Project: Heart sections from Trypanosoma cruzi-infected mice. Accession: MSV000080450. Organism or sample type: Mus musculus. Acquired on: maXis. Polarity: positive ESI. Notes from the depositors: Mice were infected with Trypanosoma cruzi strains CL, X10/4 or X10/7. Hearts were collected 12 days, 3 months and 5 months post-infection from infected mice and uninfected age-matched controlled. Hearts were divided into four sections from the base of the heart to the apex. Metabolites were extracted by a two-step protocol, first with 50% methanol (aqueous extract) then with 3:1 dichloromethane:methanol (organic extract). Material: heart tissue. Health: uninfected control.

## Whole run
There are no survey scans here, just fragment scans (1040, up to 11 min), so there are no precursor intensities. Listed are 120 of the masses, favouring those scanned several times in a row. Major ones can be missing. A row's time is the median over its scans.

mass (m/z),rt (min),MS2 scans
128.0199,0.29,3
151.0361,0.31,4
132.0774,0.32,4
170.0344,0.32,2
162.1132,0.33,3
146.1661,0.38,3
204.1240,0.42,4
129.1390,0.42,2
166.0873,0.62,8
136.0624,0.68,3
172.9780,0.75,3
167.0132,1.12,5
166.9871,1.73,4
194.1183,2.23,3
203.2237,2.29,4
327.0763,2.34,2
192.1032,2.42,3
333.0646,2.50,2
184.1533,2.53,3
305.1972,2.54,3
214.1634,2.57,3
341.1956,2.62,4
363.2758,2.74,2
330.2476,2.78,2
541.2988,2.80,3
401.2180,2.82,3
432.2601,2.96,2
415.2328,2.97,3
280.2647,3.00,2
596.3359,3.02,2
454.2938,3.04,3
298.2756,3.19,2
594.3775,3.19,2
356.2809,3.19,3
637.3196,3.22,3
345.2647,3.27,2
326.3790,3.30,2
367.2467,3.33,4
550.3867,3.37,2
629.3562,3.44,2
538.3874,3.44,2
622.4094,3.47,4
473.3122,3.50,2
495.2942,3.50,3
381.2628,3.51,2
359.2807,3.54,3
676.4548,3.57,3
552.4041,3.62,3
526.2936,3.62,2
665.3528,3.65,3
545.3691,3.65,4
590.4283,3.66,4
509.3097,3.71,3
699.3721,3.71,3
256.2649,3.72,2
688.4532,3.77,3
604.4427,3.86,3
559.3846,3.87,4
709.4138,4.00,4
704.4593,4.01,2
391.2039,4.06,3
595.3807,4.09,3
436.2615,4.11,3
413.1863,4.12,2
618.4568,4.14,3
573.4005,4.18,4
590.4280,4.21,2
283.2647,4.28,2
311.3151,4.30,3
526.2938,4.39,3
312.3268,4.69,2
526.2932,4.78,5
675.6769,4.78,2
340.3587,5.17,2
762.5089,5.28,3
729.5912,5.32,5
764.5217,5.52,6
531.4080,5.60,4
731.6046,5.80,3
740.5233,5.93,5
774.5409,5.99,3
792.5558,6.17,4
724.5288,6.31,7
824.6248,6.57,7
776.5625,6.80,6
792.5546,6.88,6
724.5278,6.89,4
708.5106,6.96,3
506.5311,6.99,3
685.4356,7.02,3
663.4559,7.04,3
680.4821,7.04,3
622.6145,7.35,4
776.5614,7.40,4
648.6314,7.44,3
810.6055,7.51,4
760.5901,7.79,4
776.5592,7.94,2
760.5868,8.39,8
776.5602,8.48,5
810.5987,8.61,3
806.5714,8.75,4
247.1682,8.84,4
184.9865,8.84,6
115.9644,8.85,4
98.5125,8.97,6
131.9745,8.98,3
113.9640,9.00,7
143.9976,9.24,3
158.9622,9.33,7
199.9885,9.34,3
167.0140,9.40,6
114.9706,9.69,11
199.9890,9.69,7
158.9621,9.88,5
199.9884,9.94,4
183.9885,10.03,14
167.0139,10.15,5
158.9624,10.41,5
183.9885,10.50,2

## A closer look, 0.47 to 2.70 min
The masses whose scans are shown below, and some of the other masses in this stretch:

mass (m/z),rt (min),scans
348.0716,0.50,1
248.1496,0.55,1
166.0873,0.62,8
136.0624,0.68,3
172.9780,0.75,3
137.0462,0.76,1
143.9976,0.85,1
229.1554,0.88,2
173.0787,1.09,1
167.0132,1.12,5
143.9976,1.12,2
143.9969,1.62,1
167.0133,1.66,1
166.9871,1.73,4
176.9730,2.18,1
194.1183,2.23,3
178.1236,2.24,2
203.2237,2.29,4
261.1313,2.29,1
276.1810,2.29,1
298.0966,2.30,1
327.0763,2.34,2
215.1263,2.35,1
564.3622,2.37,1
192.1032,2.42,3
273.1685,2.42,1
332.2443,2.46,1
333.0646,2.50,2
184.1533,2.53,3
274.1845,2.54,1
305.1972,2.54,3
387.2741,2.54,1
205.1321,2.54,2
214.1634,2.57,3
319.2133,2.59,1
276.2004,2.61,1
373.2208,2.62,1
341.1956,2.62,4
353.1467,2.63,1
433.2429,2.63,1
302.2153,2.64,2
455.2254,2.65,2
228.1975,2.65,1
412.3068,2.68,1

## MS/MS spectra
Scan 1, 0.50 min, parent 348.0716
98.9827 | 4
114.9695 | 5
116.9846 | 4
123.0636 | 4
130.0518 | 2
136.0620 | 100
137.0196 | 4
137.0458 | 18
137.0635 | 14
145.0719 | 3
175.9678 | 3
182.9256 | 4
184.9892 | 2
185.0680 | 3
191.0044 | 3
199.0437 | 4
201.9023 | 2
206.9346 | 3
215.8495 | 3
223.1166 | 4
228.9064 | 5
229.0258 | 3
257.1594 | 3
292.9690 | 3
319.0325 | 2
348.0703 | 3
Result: Likely formula C10H14N5O7P ([M+H]+, ion C10H15N5O7P+). Estimated probability 0.97. Likely class: Purine nucleotides.
Annotated peaks:
  348.0703: C10H15N5O7P+ precursor
  98.9827: H4O4P+
Candidates for C10H14N5O7P [M+H]+, with the chance of each:
  2'-Adenylic acid, Nc1ncnc2c1ncn2C1OC(CO)C(O)C1OP(=O)(O)O 46%
  3'-AMP, Nc1ncnc2c1ncn2C1OC(CO)C(OP(=O)(O)O)C1O 10%
  adenosine 5'-monophosphate, Nc1ncnc2c1ncn2C1OC(COP(=O)(O)O)C(O)C1O 4%
  other 40%

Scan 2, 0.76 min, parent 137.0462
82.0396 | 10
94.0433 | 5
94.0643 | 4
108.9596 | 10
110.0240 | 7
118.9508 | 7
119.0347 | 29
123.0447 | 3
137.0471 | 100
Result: Likely formula C5H4N4O ([M+H]+, ion C5H5N4O+). Estimated probability 0.99.
Annotated peaks:
  137.0471: C5H5N4O+ precursor
  119.0347: C5H3N4+ (loss of H2O)
  82.0396: C3H4N3+ (loss of C2HNO)
Candidates for C5H4N4O [M+H]+, with the chance of each:
  Hypoxanthine, Oc1ncnc2nc[nH]c12 49%
  2-Hydroxypurine, O=c1ncc2[nH]cnc2[nH]1 6%
  9-hydroxypurine, On1cnc2cncnc21 3%
  other 42%

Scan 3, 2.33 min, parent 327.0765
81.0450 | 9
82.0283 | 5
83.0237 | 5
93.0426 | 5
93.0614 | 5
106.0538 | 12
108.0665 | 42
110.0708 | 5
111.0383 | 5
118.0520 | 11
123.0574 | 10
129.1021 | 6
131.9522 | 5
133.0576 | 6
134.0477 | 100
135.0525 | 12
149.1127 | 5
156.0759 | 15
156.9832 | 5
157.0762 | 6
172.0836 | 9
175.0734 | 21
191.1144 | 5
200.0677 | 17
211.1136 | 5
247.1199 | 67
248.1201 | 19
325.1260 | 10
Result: Precursor loses SO3 to 247.1199. Candidate ion formulas, none certain: C12H15N4O5S+, score 0.19.

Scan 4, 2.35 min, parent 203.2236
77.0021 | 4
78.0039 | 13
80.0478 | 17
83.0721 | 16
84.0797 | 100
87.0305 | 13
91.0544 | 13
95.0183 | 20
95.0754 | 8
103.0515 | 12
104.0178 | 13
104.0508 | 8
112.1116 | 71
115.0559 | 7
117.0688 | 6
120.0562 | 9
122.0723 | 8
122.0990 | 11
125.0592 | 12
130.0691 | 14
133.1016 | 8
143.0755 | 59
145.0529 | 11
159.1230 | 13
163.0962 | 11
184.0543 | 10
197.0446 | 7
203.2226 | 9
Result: Tentatively Spermine, NCCCNCCCCNCCCN (C10H26N4, [M+H]+). Some main peaks are unassigned, so the spectrum may be mixed.

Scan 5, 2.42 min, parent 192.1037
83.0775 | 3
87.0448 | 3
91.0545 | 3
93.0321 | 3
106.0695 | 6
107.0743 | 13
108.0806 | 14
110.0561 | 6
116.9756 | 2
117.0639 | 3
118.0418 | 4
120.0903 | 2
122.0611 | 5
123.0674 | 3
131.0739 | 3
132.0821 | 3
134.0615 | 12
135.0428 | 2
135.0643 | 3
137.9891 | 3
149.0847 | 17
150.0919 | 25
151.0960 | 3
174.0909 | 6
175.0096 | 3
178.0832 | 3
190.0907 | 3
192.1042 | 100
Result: Ion formula C11H14NO2+; adduct and structure open. Estimated probability 0.98. Likely class: Pyridines and derivatives. This scan alone may not settle the call.
Annotated peaks:
  174.0909: C11H12NO+ (loss of H2O)
  150.0919: C9H12NO+ (loss of C2H2O)
  135.0428: C8H7O2+ (loss of C3H7N)
  134.0615: C8H8NO+ (loss of C3H6O)
  132.0821: C9H10N+ (loss of C2H4O2)
  122.0611: C7H8NO+ (loss of C4H6O)
  108.0806: C7H10N+ (loss of C4H4O2)
  93.0321: C6H5O+ (loss of C5H9NO)
  91.0545: C7H7+
  87.0448: C4H7O2+

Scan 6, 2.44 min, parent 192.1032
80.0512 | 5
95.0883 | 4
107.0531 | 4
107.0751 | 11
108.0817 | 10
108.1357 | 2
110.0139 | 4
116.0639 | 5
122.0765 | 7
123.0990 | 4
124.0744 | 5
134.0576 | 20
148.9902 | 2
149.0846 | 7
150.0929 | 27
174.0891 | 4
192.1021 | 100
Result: Ion formula C11H14NO2+; adduct and structure open. Estimated probability 0.98. Likely class: Pyridines and derivatives. This scan alone may not settle the call.
Annotated peaks:
  192.1021: C11H14NO2+ precursor
  150.0929: C9H12NO+ (loss of C2H2O)
  124.0744: C7H10NO+ (loss of C4H4O)
  108.0817: C7H10N+ (loss of C4H4O2)
  80.0512: C5H6N+

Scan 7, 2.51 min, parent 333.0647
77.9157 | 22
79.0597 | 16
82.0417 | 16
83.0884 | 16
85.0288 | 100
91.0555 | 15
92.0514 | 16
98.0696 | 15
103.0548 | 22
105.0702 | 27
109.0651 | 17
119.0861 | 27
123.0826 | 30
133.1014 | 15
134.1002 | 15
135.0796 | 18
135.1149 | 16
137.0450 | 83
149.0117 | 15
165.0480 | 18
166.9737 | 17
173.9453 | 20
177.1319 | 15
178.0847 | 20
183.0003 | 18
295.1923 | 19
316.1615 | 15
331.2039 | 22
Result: Likely Sulfadimethoxine, COc1cc(NS(=O)(=O)c2ccc(N)cc2)nc(OC)n1 (C12H14N4O4S, [M+Na]+). This ion alone may not settle the call. Estimated probability 0.70.
Annotated peaks:
  165.0480: C8H9N2S+
  133.1014: C10H13+
  119.0861: C9H11+
  109.0651: C7H9O+
  105.0702: C8H9+
  103.0548: C8H7+
  92.0514: C3H10NS+
  91.0555: C7H7+
  85.0288: C4H5O2+

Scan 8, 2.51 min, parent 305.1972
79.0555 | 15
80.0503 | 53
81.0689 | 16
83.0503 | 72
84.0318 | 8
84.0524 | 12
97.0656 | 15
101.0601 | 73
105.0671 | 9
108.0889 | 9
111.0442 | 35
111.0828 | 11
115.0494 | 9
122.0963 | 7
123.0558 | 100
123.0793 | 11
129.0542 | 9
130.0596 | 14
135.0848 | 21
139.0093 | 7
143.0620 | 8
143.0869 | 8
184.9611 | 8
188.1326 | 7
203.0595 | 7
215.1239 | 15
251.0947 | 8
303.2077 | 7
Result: Fragments with one fitting formula: 80.0503 C5H6N+, 79.0555 C6H7+. Candidate ion formulas, none certain: C16H25N4O2+, score 0.23.

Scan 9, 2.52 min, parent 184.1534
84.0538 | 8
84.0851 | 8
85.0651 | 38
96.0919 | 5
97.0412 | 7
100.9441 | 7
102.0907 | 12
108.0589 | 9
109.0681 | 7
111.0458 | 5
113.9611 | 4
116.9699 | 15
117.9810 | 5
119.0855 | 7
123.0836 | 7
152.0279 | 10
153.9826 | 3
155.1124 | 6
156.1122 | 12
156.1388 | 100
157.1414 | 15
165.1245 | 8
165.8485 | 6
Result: Fragments with one fitting formula: 84.0538 C3H6N3+.

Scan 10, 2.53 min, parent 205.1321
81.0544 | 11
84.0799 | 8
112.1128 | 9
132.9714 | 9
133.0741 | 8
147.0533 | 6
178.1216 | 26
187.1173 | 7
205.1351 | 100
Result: Likely formula C12H16N2O ([M+H]+, ion C12H17N2O+). This scan alone may not settle the call. Estimated probability 0.72.
Annotated peaks:
  205.1351: C12H17N2O+ precursor
  178.1216: C11H16NO+ (loss of HCN)
  133.0741: C8H9N2+ (loss of C4H8O)
  112.1128: C7H14N+ (loss of C5H3NO)
  84.0799: C5H10N+

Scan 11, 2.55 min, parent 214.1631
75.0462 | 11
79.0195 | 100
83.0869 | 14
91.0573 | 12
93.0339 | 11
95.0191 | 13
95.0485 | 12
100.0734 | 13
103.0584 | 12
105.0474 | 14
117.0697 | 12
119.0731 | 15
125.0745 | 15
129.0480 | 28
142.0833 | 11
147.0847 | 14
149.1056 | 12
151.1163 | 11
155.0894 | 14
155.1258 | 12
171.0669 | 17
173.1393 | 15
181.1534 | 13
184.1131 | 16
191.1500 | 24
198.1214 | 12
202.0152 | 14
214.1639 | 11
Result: Precursor loses C3H9N to 155.0894. Fragments with one fitting formula: 83.0869 C6H11+.

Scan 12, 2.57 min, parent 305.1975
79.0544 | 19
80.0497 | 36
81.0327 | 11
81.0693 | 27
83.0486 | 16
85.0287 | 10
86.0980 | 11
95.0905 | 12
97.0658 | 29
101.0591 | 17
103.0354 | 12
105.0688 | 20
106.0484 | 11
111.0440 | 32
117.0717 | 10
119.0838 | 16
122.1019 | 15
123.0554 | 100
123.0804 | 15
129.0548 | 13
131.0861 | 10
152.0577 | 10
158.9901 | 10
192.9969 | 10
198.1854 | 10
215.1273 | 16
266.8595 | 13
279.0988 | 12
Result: Fragments with one fitting formula: 86.0980 C5H12N+. Candidate ion formulas, none certain: C16H25N4O2+, score 0.20.

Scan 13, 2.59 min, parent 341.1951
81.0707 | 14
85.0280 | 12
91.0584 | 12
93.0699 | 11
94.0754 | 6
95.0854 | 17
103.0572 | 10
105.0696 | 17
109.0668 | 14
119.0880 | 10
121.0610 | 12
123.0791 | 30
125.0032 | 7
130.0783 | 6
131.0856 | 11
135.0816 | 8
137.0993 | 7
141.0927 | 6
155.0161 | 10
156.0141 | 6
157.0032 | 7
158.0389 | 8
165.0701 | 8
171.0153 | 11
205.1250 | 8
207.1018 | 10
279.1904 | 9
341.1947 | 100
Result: Best ion formula, uncertain: C18H29O6+. This ion alone may not settle the call.

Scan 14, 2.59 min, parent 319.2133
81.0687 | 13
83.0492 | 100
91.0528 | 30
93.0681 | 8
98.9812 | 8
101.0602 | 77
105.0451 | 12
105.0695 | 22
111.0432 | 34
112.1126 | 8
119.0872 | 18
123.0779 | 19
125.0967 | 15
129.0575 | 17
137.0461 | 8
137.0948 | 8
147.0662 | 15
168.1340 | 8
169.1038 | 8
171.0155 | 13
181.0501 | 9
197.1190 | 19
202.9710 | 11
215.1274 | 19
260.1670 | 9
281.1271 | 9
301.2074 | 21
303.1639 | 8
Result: Fragments with one fitting formula: 112.1126 C7H14N+. Candidate ion formulas, none certain: C17H27N4O2+, score 0.19.

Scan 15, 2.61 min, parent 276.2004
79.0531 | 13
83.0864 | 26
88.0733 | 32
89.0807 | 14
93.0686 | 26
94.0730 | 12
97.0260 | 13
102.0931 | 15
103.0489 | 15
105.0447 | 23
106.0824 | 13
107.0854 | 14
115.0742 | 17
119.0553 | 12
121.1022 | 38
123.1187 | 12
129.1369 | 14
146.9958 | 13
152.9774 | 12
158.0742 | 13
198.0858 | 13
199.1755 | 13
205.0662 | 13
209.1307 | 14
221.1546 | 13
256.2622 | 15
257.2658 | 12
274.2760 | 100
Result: Fragments with one fitting formula: 129.1369 C7H17N2+, 123.1187 C9H15+, 103.0489 C3H7N2O2+, 102.0931 C5H12NO+, 83.0864 C6H11+.

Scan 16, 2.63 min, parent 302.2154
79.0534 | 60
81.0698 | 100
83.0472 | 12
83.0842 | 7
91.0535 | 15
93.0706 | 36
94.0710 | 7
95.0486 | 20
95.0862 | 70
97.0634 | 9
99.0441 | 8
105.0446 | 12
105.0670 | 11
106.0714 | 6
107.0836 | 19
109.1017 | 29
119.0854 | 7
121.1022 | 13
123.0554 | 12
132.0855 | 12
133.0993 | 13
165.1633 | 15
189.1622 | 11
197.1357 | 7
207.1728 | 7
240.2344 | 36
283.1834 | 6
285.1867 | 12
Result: Precursor loses NH3 to 285.1867. Candidate ion formulas, none certain: C16H32NO2S+, score 0.55. Top candidate: [M+H]+ of C16H31NO2S. Under C16H32NO2S+: assigned ions: 285.1867 C16H29O2S+, 240.2344 C15H30NO+, 207.1728 C14H23O+, 197.1357 C12H21S+, 189.1622 C14H21+, 165.1633 C12H21+, 133.0993 C10H13+, 132.0855 C6H14NS+, 121.1022 C9H13+, 119.0854 C9H11+, 109.1017 C8H13+, 99.0441 C5H7O2+, 97.0634 C6H9O+, 95.0862 C7H11+, 95.0486 C6H7O+, 93.0706 C7H9+, 91.0535 C7H7+, 83.0842 C6H11+, 81.0698 C6H9+, 79.0534 C6H7+.

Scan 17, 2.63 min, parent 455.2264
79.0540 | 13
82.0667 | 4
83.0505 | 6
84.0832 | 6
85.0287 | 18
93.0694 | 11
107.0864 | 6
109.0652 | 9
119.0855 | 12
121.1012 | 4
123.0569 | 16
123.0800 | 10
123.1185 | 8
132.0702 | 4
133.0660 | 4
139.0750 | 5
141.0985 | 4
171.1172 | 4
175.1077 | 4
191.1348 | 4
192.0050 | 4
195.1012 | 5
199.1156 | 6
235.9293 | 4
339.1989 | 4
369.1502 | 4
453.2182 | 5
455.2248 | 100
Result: Fragments with one fitting formula: 123.1185 C9H15+, 107.0864 C8H11+, 82.0667 C5H8N+.

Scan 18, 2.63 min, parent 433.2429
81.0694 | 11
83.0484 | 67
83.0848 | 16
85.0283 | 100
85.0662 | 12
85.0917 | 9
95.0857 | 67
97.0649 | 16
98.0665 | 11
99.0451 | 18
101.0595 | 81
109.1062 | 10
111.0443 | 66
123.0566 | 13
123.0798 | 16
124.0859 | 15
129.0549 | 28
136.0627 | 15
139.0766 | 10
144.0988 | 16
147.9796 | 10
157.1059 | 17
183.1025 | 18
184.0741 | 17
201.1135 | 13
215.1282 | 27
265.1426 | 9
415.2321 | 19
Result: Best ion formula, uncertain: C21H37O9+. Estimated probability 0.54.
Annotated peaks:
  415.2321: C21H35O8+ (loss of H2O)
  215.1282: C11H19O4+
  201.1135: C10H17O4+
  183.1025: C10H15O3+
  139.0766: C8H11O2+
  129.0549: C6H9O3+
  123.0798: C8H11O+
  111.0443: C6H7O2+
  101.0595: C5H9O2+
  99.0451: C5H7O2+
  97.0649: C6H9O+
  95.0857: C7H11+
  85.0662: C5H9O+
  85.0283: C4H5O2+
  83.0848: C6H11+
  83.0484: C5H7O+
  81.0694: C6H9+

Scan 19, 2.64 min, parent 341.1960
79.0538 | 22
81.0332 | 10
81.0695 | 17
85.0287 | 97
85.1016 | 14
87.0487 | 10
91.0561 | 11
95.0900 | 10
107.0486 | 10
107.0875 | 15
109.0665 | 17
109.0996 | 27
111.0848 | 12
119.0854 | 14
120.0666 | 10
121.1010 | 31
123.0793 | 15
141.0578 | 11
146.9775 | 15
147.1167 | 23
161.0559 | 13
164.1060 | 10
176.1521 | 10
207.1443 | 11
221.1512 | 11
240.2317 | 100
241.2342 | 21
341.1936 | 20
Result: Fragments with one fitting formula: 109.0665 C7H9O+, 85.1016 C6H13+.

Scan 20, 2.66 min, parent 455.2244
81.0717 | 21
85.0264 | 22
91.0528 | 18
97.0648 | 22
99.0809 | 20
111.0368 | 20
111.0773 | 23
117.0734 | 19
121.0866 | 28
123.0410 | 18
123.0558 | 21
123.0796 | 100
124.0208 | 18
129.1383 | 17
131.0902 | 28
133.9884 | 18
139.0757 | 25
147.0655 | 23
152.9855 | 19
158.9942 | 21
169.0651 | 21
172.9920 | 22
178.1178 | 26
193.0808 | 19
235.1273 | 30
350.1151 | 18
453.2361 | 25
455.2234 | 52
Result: Fragments with one fitting formula: 129.1383 C7H17N2+, 81.0717 C6H9+.

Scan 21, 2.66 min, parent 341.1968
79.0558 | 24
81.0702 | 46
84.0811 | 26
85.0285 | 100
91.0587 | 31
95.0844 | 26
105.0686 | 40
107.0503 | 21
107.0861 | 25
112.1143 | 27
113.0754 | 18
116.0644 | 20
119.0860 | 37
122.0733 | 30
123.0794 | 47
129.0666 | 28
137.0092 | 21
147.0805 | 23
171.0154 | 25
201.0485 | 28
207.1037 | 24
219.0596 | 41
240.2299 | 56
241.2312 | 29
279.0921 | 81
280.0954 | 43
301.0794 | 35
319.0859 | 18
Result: Fragments with one fitting formula: 107.0861 C8H11+, 84.0811 C5H10N+, 79.0558 C6H7+. Commonly read as 84.0811 (lysine or pipecolate immonium), though other structures fit.

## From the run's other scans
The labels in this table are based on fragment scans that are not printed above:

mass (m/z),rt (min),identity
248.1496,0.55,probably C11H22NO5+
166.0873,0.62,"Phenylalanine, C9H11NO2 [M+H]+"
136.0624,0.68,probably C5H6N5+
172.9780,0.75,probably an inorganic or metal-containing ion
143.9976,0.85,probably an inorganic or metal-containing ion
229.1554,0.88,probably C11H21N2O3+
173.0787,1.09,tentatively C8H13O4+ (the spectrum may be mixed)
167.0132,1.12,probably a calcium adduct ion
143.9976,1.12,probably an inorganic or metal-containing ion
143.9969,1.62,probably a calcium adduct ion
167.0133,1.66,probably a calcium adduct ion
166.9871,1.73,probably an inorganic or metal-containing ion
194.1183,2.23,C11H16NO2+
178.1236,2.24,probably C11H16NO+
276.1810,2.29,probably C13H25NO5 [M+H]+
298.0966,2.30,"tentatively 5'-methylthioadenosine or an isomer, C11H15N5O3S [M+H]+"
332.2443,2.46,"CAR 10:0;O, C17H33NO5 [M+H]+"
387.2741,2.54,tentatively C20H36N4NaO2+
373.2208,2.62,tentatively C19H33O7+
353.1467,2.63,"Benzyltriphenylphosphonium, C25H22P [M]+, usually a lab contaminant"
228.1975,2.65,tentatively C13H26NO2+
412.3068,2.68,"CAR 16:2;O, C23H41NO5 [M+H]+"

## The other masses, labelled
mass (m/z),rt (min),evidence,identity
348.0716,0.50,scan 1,probably C10H14N5O7P [M+H]+
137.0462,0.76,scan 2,probably C5H4N4O [M+H]+
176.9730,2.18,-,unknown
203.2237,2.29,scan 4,"tentatively Spermine, C10H26N4 [M+H]+ (the spectrum may be mixed)"
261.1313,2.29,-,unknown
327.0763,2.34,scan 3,unknown
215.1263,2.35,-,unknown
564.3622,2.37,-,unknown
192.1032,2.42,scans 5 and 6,probably C11H14NO2+
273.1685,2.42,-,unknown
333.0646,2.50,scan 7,"likely Sulfadimethoxine, C12H14N4O4S [M+Na]+, often an added standard"
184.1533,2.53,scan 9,unknown
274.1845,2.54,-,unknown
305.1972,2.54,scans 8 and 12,unknown
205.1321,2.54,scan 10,probably C12H16N2O [M+H]+
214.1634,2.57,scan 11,unknown
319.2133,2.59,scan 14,unknown
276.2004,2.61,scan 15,unknown
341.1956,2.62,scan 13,tentatively C18H29O6+
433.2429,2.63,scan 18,tentatively C21H37O9+
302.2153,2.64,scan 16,unknown
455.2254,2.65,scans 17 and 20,unknown